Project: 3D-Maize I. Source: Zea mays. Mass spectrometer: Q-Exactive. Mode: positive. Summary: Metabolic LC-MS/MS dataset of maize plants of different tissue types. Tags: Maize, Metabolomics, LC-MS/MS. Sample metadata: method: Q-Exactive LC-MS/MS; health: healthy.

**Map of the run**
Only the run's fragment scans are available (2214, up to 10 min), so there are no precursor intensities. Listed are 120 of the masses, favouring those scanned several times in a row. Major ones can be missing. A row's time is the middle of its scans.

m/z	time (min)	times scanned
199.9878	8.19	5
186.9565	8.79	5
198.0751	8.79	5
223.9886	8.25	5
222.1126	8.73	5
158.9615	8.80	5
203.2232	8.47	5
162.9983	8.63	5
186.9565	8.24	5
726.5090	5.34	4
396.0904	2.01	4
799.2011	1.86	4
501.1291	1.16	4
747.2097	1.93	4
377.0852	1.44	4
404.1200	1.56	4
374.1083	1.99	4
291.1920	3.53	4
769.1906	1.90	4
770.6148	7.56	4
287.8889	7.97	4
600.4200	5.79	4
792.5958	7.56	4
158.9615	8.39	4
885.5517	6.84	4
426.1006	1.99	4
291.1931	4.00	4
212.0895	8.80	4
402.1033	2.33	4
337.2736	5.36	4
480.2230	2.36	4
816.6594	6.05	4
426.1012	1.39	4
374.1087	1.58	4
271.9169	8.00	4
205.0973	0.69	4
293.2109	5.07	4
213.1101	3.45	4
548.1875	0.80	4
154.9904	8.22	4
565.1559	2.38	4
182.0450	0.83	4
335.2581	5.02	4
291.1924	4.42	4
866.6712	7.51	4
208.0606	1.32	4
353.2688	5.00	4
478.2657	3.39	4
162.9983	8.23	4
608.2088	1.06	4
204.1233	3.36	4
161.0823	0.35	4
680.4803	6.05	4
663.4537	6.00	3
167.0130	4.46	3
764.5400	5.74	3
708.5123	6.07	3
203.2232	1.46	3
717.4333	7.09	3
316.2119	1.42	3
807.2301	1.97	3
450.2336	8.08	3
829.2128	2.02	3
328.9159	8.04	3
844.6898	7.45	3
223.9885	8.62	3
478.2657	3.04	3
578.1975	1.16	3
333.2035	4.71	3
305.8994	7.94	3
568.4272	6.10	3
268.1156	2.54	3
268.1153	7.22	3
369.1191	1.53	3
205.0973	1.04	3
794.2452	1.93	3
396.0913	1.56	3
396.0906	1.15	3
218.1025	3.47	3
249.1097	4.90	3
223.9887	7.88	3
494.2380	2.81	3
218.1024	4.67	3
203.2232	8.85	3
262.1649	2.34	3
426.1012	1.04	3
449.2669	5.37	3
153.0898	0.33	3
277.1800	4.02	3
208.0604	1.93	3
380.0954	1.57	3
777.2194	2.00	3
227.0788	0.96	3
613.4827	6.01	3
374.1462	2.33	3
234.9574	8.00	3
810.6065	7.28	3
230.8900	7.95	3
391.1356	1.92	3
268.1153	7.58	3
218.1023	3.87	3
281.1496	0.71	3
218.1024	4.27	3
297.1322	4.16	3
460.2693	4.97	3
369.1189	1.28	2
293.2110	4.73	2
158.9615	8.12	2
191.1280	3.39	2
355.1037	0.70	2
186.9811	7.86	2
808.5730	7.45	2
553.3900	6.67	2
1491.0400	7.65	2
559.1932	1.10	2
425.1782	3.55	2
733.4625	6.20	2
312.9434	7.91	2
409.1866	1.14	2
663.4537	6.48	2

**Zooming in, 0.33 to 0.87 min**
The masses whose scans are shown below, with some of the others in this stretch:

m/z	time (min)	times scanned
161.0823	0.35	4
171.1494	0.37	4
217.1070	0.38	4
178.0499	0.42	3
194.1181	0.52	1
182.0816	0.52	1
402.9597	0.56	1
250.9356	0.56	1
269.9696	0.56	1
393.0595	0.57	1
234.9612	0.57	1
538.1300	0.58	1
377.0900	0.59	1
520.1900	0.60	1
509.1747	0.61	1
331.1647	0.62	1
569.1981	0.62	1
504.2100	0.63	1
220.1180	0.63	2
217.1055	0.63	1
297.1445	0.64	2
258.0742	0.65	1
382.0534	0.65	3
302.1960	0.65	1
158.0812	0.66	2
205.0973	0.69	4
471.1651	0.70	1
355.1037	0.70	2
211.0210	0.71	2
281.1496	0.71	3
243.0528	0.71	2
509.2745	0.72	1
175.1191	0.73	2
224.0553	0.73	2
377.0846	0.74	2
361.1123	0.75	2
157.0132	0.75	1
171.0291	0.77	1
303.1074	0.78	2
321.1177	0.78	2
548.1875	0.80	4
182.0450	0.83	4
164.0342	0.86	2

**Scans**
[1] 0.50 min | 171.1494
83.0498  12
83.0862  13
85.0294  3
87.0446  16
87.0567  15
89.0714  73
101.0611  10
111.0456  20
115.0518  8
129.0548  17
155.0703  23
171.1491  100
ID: Ion formula probably C9H19N2O+.

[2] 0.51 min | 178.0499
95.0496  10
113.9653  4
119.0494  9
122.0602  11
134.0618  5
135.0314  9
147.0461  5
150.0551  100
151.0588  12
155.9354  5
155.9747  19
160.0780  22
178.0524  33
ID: C9H8NO3+; most likely C9H7NO3 as [M+H]+. No structure assigned. A better scan would help confirm this. (p = 0.77).
Fragment ions:
178.0524 C9H8NO3+ precursor
150.0551 C8H8NO2+ (loss of CO)
122.0602 C7H8NO+ (loss of C2O2)
119.0494 C8H7O+ (loss of CHNO2)
95.0496 C6H7O+ (loss of C3HNO2)
Ranked candidates for C9H7NO3 [M+H]+:
5-Methoxyisatin, COc1ccc2c(c1)C(=O)C(=O)N2: 0.19
other: 0.81

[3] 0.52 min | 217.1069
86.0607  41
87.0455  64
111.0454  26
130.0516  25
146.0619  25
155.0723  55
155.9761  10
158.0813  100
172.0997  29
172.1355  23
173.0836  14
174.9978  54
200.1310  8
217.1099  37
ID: Composition C10H17O5+; not identified further. A better scan would help confirm this. Some main peaks are unassigned, so the spectrum may be mixed.

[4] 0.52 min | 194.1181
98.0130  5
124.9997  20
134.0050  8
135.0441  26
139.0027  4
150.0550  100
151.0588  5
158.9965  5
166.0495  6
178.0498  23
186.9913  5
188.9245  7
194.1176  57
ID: C11H16NO2+; most likely C11H15NO2 as [M+H]+. No structure assigned. A better scan would help confirm this. (p = 0.76).
Fragment ions:
194.1176 C11H16NO2+ precursor
150.0550 C8H8NO2+ (loss of C3H8)
135.0441 C8H7O2+ (loss of C3H9N)

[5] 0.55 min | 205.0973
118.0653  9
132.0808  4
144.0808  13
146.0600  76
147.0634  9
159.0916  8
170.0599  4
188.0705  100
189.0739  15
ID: Putatively Tryptophan (C11H12N2O2, [M+H]+): NC(Cc1c[nH]c2ccccc12)C(=O)O The isomer O=C(O)CNCc1c[nH]c2ccccc12 fits about as well. Compound class: Organoheterocyclic compounds > Indoles and derivatives.
Fragment ions:
188.0705 C11H10NO2+ (loss of NH3)
170.0599 C11H8NO+ (loss of H2O + NH3)
159.0916 C10H11N2+ (loss of CH2O2)
146.0600 C9H8NO+ (loss of C2H5NO)
144.0808 C10H10N+ (loss of CH3NO2)
132.0808 C9H10N+ (loss of C2H3NO2)
118.0653 C8H8N+ (loss of C3H5NO2)

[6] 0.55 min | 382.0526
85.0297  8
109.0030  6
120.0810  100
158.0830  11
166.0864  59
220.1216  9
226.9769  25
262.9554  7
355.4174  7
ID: Formula candidates: C15H16N3O5S2+, score 0.74. Top candidate: [M+H]+ of C15H15N3O5S2. If C15H16N3O5S2+: fragment formulas: 166.0864 C9H12NO2+, 120.0810 C8H10N+, 109.0030 C4HN2O2+, 85.0297 C4H5O2+. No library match.

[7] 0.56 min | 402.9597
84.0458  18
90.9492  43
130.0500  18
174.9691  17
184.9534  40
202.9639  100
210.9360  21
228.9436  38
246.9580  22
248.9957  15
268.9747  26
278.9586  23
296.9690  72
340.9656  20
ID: Reads as inorganic or metal-containing ion. (p = 0.80)

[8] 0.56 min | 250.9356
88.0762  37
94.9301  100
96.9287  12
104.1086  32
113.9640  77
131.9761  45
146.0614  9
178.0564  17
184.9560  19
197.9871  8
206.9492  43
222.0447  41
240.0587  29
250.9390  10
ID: Reads as inorganic or metal-containing ion. (p = 0.80)

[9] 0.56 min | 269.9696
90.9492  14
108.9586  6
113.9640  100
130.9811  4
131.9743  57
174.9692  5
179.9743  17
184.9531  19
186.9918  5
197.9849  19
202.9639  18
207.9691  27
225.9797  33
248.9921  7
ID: Reads as inorganic or metal-containing ion. (p = 0.80)

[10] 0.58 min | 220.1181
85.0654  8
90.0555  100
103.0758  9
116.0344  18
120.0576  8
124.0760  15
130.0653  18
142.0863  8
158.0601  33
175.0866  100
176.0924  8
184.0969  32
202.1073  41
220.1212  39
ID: pantothenic acid, CC(C)(CO)C(O)C(=O)NCCC(=O)O; C9H17NO5, [M+H]+. No standard was run. (p = 0.93).
Fragment ions:
220.1212 C9H18NO5+ precursor
202.1073 C9H16NO4+ (loss of H2O)
184.0969 C9H14NO3+ (loss of 2 H2O)
142.0863 C7H12NO2+ (loss of C2H6O3)
130.0653 C9H8N+
124.0760 C7H10NO+
116.0344 C4H6NO3+ from *C(=O)NCCC(=O)O
103.0758 C5H11O2+ from *C(O)C(C)(C)CO
90.0555 C3H8NO2+
85.0654 C5H9O+
Ranked candidates for C9H17NO5 [M+H]+:
pantothenic acid, CC(C)(CO)C(O)C(=O)NCCC(=O)O: 0.93
other: 0.07

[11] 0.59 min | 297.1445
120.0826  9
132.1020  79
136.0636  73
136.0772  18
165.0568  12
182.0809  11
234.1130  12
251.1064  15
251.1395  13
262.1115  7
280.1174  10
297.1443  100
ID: [M+H]+ of C14H20N2O5; a weak lead is NCCCC(NC(Cc1ccc(O)cc1)C(=O)O)C(=O)O or something close to it. (p = 0.50).
Fragment ions:
297.1443 C14H21N2O5+ precursor
251.1395 C13H19N2O3+ (loss of CH2O2)
234.1130 C13H16NO3+ (loss of CH5NO2)
182.0809 C9H12NO3+
165.0568 C12H7N+•
136.0636 C7H8N2O+•
132.1020 C6H14NO2+
Ranked candidates for C14H20N2O5 [M+H]+:
NCCCC(NC(Cc1ccc(O)cc1)C(=O)O)C(=O)O: 0.41
other: 0.59

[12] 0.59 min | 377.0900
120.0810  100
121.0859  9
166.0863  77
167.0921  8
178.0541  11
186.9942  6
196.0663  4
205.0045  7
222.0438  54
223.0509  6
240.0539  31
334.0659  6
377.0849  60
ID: By mass alone: 120.0810 C8H10N+. Possible markers: 120.0810 (phenylalanine immonium). Formula candidates: C18H18ClN2O5+, score 0.11. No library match.

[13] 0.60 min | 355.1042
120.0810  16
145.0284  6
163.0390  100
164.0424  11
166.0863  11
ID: By mass alone: 120.0810 C8H10N+. Possible markers: 120.0810 (phenylalanine immonium). No confident formula. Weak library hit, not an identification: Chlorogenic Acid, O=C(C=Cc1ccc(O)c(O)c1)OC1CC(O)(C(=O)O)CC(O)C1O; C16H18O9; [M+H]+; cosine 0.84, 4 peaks.

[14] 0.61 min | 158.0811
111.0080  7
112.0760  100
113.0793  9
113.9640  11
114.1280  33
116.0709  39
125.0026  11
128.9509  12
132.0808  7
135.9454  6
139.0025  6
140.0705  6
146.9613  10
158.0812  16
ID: [M+H]+ of C7H11NO3; a weak lead is N-acetylproline, CC(=O)N1CCCC1C(=O)O or something close to it. (p = 0.52).
Fragment ions:
158.0812 C7H12NO3+ precursor
140.0705 C7H10NO2+ (loss of H2O)
116.0709 C5H10NO2+ (loss of C2H2O)
112.0760 C6H10NO+ (loss of CH2O2)
Ranked candidates for C7H11NO3 [M+H]+:
N-acetylproline, CC(=O)N1CCCC1C(=O)O: 0.49
other: 0.51

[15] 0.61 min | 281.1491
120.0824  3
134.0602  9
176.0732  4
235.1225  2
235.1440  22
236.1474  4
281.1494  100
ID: Ion formula probably C14H21N2O4+. A better scan would help confirm this. (p = 0.79).
Fragment ions:
281.1494 C14H21N2O4+ precursor
235.1440 C13H19N2O2+ (loss of CH2O2)
134.0602 C8H8NO+

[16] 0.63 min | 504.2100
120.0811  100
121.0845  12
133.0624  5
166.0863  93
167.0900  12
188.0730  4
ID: Ion formula probably C22H34NO12+. (p = 0.77). Class: Carboxylic acids and derivatives.
Fragment ions:
166.0863 C9H12NO2+
120.0811 C8H10N+

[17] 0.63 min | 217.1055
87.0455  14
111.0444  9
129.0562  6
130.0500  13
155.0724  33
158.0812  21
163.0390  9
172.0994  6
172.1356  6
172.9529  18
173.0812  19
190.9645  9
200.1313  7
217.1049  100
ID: By mass alone: 111.0444 C6H7O2+. No confident formula. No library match.

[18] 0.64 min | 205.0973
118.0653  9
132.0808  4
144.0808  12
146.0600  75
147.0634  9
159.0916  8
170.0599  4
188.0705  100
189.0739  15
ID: Tryptophan, C11H12N2O2, [M+H]+, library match (level 2). SMILES c1(CC(N)C(=O)O)c[nH]c2ccccc12 Could also be O=C(O)CNCc1c[nH]c2ccccc12. Class: Organoheterocyclic compounds > Indoles and derivatives.
Fragment ions:
188.0705 C11H10NO2+ (loss of NH3)
170.0599 C11H8NO+ (loss of H2O + NH3)
159.0916 C10H11N2+ (loss of CH2O2)
146.0600 C9H8NO+ (loss of C2H5NO)
144.0808 C10H10N+ (loss of CH3NO2)
132.0808 C9H10N+ (loss of C2H3NO2)
118.0653 C8H8N+ (loss of C3H5NO2)

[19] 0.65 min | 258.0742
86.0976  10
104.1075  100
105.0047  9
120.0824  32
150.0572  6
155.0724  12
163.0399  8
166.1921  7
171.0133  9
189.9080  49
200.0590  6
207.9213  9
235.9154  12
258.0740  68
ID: Appears at about the same time as scan 10, and together they fit one molecule, C9H17NO5, as [M+H]+ there and [M+K]+ here. [M+K]+ of C9H17NO5, probably pantothenic acid, CC(C)(CO)C(O)C(=O)NCCC(=O)O. Another ion of the same compound would help confirm this. (p = 0.87).
Fragment ions:
258.0740 C9H17KNO5+ precursor
104.1075 C5H14NO+
86.0976 C5H12N+

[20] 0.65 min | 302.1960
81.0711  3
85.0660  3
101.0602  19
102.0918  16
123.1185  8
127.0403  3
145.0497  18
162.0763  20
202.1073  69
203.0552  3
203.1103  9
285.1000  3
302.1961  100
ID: [M+H]+ of C15H27NO5, probably CC1(C)CC(O)CC(C)(C)N1CCOC(=O)CCC(=O)O. (p = 0.70).
Fragment ions:
302.1961 C15H28NO5+ precursor
202.1073 C9H16NO4+
162.0763 C6H12NO4+
145.0497 C6H9O4+ from *CCOC(=O)CCC(=O)O
127.0403 C6H7O3+
102.0918 C5H12NO+
101.0602 C5H9O2+
85.0660 C5H9O+
81.0711 C6H9+
Ranked candidates for C15H27NO5 [M+H]+:
CC1(C)CC(O)CC(C)(C)N1CCOC(=O)CCC(=O)O: 0.70
other: 0.30

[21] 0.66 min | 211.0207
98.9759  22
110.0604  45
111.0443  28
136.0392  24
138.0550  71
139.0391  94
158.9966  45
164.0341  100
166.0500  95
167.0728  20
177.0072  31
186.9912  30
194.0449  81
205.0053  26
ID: By mass alone: 111.0443 C6H7O2+. No confident formula. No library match.

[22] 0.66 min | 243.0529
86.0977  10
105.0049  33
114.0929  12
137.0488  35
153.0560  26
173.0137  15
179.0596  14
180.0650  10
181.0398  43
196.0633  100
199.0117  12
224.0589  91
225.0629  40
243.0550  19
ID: Comes out with scan 5, and together they fit one molecule, C11H12N2O2, as [M+H]+ there and [M+K]+ here. The ion is then C11H12KN2O2+.

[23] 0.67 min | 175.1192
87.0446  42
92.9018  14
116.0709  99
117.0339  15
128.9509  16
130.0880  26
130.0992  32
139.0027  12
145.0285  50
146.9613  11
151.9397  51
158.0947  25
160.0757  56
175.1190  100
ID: C6H15N4O2+; most likely C6H14N4O2 as [M+H]+. No structure assigned. Some main peaks are unassigned, so the spectrum may be mixed.

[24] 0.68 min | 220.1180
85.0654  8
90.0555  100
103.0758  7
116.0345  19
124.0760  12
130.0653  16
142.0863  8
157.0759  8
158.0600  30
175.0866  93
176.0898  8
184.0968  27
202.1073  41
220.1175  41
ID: pantothenic acid, CC(C)(CO)C(O)C(=O)NCCC(=O)O; C9H17NO5, [M+H]+. No standard was run. (p = 0.94).
Fragment ions:
220.1175 C9H18NO5+ precursor
202.1073 C9H16NO4+ (loss of H2O)
184.0968 C9H14NO3+ (loss of 2 H2O)
142.0863 C7H12NO2+ (loss of C2H6O3)
130.0653 C9H8N+
124.0760 C7H10NO+
116.0345 C4H6NO3+ from *C(=O)NCCC(=O)O
103.0758 C5H11O2+ from *C(O)C(C)(C)CO
90.0555 C3H8NO2+
85.0654 C5H9O+
Ranked candidates for C9H17NO5 [M+H]+:
pantothenic acid, CC(C)(CO)C(O)C(=O)NCCC(=O)O: 0.94
other: 0.06

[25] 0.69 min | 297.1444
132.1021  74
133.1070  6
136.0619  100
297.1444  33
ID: Ion formula probably C14H21N2O5+. A better scan would help confirm this.

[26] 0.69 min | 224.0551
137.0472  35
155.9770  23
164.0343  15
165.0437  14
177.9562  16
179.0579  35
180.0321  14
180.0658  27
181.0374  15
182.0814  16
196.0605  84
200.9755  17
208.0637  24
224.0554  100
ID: Composition C10H10NO5+; not identified further. A better scan would help confirm this. (p = 0.96).
Fragment ions:
224.0554 C10H10NO5+ precursor
196.0605 C9H10NO4+ (loss of CO)
181.0374 C8H7NO4+•
180.0658 C9H10NO3+ (loss of CO2)
179.0579 C9H9NO3+•
164.0343 C8H6NO3+ (loss of C2H4O2)
137.0472 C7H7NO2+•

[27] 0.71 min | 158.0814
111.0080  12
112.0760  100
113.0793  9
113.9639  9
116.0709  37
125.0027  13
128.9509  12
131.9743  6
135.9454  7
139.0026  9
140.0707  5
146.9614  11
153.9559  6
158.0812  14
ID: [M+H]+ of C7H11NO3; a weak lead is N-acetylproline, CC(=O)N1CCCC1C(=O)O or something close to it. (p = 0.52).
Fragment ions:
158.0812 C7H12NO3+ precursor
140.0707 C7H10NO2+ (loss of H2O)
116.0709 C5H10NO2+ (loss of C2H2O)
112.0760 C6H10NO+ (loss of CH2O2)
Ranked candidates for C7H11NO3 [M+H]+:
N-acetylproline, CC(=O)N1CCCC1C(=O)O: 0.49
other: 0.51

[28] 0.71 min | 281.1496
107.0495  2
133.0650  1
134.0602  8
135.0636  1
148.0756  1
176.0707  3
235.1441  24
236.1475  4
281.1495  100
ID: Ion formula probably C14H21N2O4+. (p = 0.90). Class: Carboxylic acids and derivatives.
Fragment ions:
281.1495 C14H21N2O4+ precursor
235.1441 C13H19N2O2+ (loss of CH2O2)
176.0707 C10H10NO2+
148.0756 C9H10NO+
134.0602 C8H8NO+
133.0650 C9H9O+
107.0495 C7H7O+
Ranked candidates for C14H20N2O4 [M+H]+:
CCC(C)C(N=Cc1c(CO)cnc(C)c1O)C(=O)O: 0.17
Val-Tyr, CC(C)C(N)C(=O)NC(Cc1ccc(O)cc1)C(=O)O: 0.03
other: 0.80

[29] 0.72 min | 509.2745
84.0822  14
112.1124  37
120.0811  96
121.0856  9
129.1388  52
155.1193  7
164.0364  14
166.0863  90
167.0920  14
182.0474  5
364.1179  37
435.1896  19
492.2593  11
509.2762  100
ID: C28H37N4O5+; most likely C28H36N4O5 as [M+H]+. No structure assigned. A better scan would help confirm this. (p = 0.80).
Fragment ions:
509.2762 C28H37N4O5+ precursor
166.0863 C9H12NO2+
155.1193 C8H15N2O+
129.1388 C7H17N2+
120.0811 C8H10N+
112.1124 C7H14N+

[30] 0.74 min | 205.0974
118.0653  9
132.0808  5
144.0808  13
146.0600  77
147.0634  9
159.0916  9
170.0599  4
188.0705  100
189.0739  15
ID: Tryptophan, C11H12N2O2, [M+H]+, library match (level 2). SMILES NC(Cc1c[nH]c2ccccc12)C(=O)O Ambiguous: O=C(O)CNCc1c[nH]c2ccccc12 fits too. (Indoles and derivatives).
Fragment ions:
188.0705 C11H10NO2+ (loss of NH3)
170.0599 C11H8NO+ (loss of H2O + NH3)
159.0916 C10H11N2+ (loss of CH2O2)
146.0600 C9H8NO+ (loss of C2H5NO)
144.0808 C10H10N+ (loss of CH3NO2)
132.0808 C9H10N+ (loss of C2H3NO2)
118.0653 C8H8N+ (loss of C3H5NO2)

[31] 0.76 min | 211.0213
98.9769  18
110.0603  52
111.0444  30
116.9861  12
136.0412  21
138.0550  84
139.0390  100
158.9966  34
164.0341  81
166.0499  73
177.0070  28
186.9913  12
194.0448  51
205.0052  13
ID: Composition C7H8NaO6+; not identified further. Another ion of the same compound would help confirm this. Some main peaks are unassigned, so the spectrum may be mixed.

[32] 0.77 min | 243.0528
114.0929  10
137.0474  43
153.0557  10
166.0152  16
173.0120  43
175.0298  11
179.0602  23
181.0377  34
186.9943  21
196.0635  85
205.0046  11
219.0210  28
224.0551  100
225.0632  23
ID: This mass peaks at the same time as that of scan 5, and together they fit one molecule, C11H12N2O2, as [M+H]+ there and [M+K]+ here. That would make the ion C11H12KN2O2+.

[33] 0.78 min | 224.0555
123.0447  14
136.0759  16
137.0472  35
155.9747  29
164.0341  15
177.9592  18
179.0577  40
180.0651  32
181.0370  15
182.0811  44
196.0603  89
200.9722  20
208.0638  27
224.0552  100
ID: Ion formula probably C10H10NO5+. (p = 0.85).
Fragment ions:
224.0552 C10H10NO5+ precursor
196.0603 C9H10NO4+ (loss of CO)
181.0370 C8H7NO4+•
179.0577 C9H9NO3+•
164.0341 C8H6NO3+ (loss of C2H4O2)
137.0472 C7H7NO2+•
136.0759 C8H10NO+ (loss of C2O4)
123.0447 C7H7O2+

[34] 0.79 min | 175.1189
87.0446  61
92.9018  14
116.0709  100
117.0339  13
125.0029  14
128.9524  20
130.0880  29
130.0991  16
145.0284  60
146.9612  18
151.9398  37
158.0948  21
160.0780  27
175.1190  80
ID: C6H15N4O2+; most likely C6H14N4O2 as [M+H]+. No structure assigned. Some main peaks are unassigned, so the spectrum may be mixed.

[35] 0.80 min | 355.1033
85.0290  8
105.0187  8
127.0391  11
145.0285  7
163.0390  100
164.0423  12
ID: [M+H]+ of C16H18O9; a weak lead is Chlorogenic Acid, O=C(C=Cc1ccc(O)c(O)c1)OC1CC(O)(C(=O)O)CC(O)C1O or something close to it. (p = 0.67). Class: Cinnamic acids and derivatives.
Fragment ions:
163.0390 C9H7O3+
145.0285 C9H5O2+
127.0391 C6H7O3+
105.0187 C3H5O4+
85.0290 C4H5O2+
Ranked candidates for C16H18O9 [M+H]+:
Chlorogenic Acid, O=C(C=Cc1ccc(O)c(O)c1)OC1CC(O)(C(=O)O)CC(O)C1O: 0.44
1-Caffeoylquinic acid, O=C(C=Cc1ccc(O)c(O)c1)OC1(C(=O)O)CC(O)C(O)C(O)C1: 0.22
Cryptochlorogenic acid, O=C(C=Cc1ccc(O)c(O)c1)OC1C(O)CC(O)(C(=O)O)CC1O: 0.09
O=C(C=Cc1ccc(O)c(O)c1)C1C(O)C(O)C(O)CC1(O)C(=O)O: 0.04
O=COC1(O)CC(O)C(O)C(OC(=O)C=Cc2ccc(O)c(O)c2)C1: 0.04
other: 0.17

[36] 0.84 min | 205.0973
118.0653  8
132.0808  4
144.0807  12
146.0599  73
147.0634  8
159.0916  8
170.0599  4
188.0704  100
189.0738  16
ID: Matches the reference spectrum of Tryptophan. Formula C11H12N2O2, ion [M+H]+, structure NC(Cc1c[nH]c2ccccc12)C(=O)O. Could also be O=C(O)CNCc1c[nH]c2ccccc12. Compound class: Organoheterocyclic compounds > Indoles and derivatives.
Fragment ions:
188.0704 C11H10NO2+ (loss of NH3)
170.0599 C11H8NO+ (loss of H2O + NH3)
159.0916 C10H11N2+ (loss of CH2O2)
146.0599 C9H8NO+ (loss of C2H5NO)
144.0807 C10H10N+ (loss of CH3NO2)
132.0808 C9H10N+ (loss of C2H3NO2)
118.0653 C8H8N+ (loss of C3H5NO2)

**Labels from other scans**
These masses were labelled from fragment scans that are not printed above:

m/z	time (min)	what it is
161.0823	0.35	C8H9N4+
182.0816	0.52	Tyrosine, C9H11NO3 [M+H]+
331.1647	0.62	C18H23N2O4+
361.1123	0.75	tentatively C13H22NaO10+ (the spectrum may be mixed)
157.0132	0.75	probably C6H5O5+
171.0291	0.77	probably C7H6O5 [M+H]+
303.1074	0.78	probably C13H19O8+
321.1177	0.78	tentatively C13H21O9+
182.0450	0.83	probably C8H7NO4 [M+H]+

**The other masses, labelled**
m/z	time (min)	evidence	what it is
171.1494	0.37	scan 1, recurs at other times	tentatively C9H19N2O+ (perhaps background, or a peak's tail)
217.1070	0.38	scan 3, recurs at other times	probably C10H17O5+ (the spectrum may be mixed) (perhaps background, or a peak's tail)
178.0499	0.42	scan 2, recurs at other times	probably C9H7NO3 [M+H]+ (perhaps background, or a peak's tail)
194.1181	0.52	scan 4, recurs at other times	probably C11H15NO2 [M+H]+ (perhaps background, or a peak's tail)
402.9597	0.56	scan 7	probably an inorganic or metal-containing ion
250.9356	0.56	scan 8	probably an inorganic or metal-containing ion
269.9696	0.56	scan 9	probably an inorganic or metal-containing ion
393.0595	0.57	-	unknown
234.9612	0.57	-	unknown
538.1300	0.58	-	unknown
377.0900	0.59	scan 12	unknown
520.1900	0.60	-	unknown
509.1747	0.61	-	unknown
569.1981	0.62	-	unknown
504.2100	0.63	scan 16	tentatively C22H34NO12+
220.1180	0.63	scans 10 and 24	pantothenic acid, C9H17NO5 [M+H]+
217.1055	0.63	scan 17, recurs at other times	unknown (perhaps background, or a peak's tail)
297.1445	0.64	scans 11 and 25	tentatively NCCCC(NC(Cc1ccc(O)cc1)C(=O)O)C(=O)O or an isomer, C14H20N2O5 [M+H]+
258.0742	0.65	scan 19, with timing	probably [M+K]+ of the molecule that gives 220.1180 (pantothenic acid)
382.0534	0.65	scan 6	unknown
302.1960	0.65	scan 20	likely CC1(C)CC(O)CC(C)(C)N1CCOC(=O)CCC(=O)O, C15H27NO5 [M+H]+, usually a lab contaminant
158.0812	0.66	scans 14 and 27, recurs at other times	tentatively N-acetylproline or an isomer, C7H11NO3 [M+H]+ (perhaps background, or a peak's tail)
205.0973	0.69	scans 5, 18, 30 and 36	putatively Tryptophan or an isomer, C11H12N2O2 [M+H]+
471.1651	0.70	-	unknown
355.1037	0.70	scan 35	tentatively Chlorogenic Acid or an isomer, C16H18O9 [M+H]+
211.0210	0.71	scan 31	probably C7H8NaO6+ (the spectrum may be mixed)
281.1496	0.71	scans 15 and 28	tentatively C14H21N2O4+
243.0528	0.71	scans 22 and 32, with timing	probably [M+K]+ of the molecule that gives 205.0973 (putatively Tryptophan or an isomer)
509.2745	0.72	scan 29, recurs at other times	probably C28H36N4O5 [M+H]+ (perhaps background, or a peak's tail)
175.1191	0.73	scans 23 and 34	probably C6H14N4O2 [M+H]+ (the spectrum may be mixed)
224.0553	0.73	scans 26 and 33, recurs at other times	probably C10H10NO5+ (perhaps background, or a peak's tail)
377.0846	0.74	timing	probably [M+Na]+ of the molecule that gives 355.1037 (tentatively Chlorogenic Acid or an isomer)
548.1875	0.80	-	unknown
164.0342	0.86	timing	probably [M+H-H2O]+ of the molecule that gives 182.0450 (C8H7NO4)

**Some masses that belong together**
- At 0.63 min, 2 masses probably come from one molecule, pantothenic acid (C9H17NO5): 220.1180 [M+H]+ and 258.0742 [M+K]+.
- At 0.69 min, 2 masses probably come from one molecule, putatively Tryptophan or an isomer (C11H12N2O2): 205.0973 [M+H]+ and 243.0528 [M+K]+.
- At 0.70 min, 2 masses probably come from one molecule, tentatively Chlorogenic Acid or an isomer (C16H18O9): 355.1037 [M+H]+ and 377.0846 [M+Na]+.
- At 0.83 min, 2 masses probably come from one molecule, C8H7NO4: 182.0450 [M+H]+ and 164.0342 [M+H-H2O]+.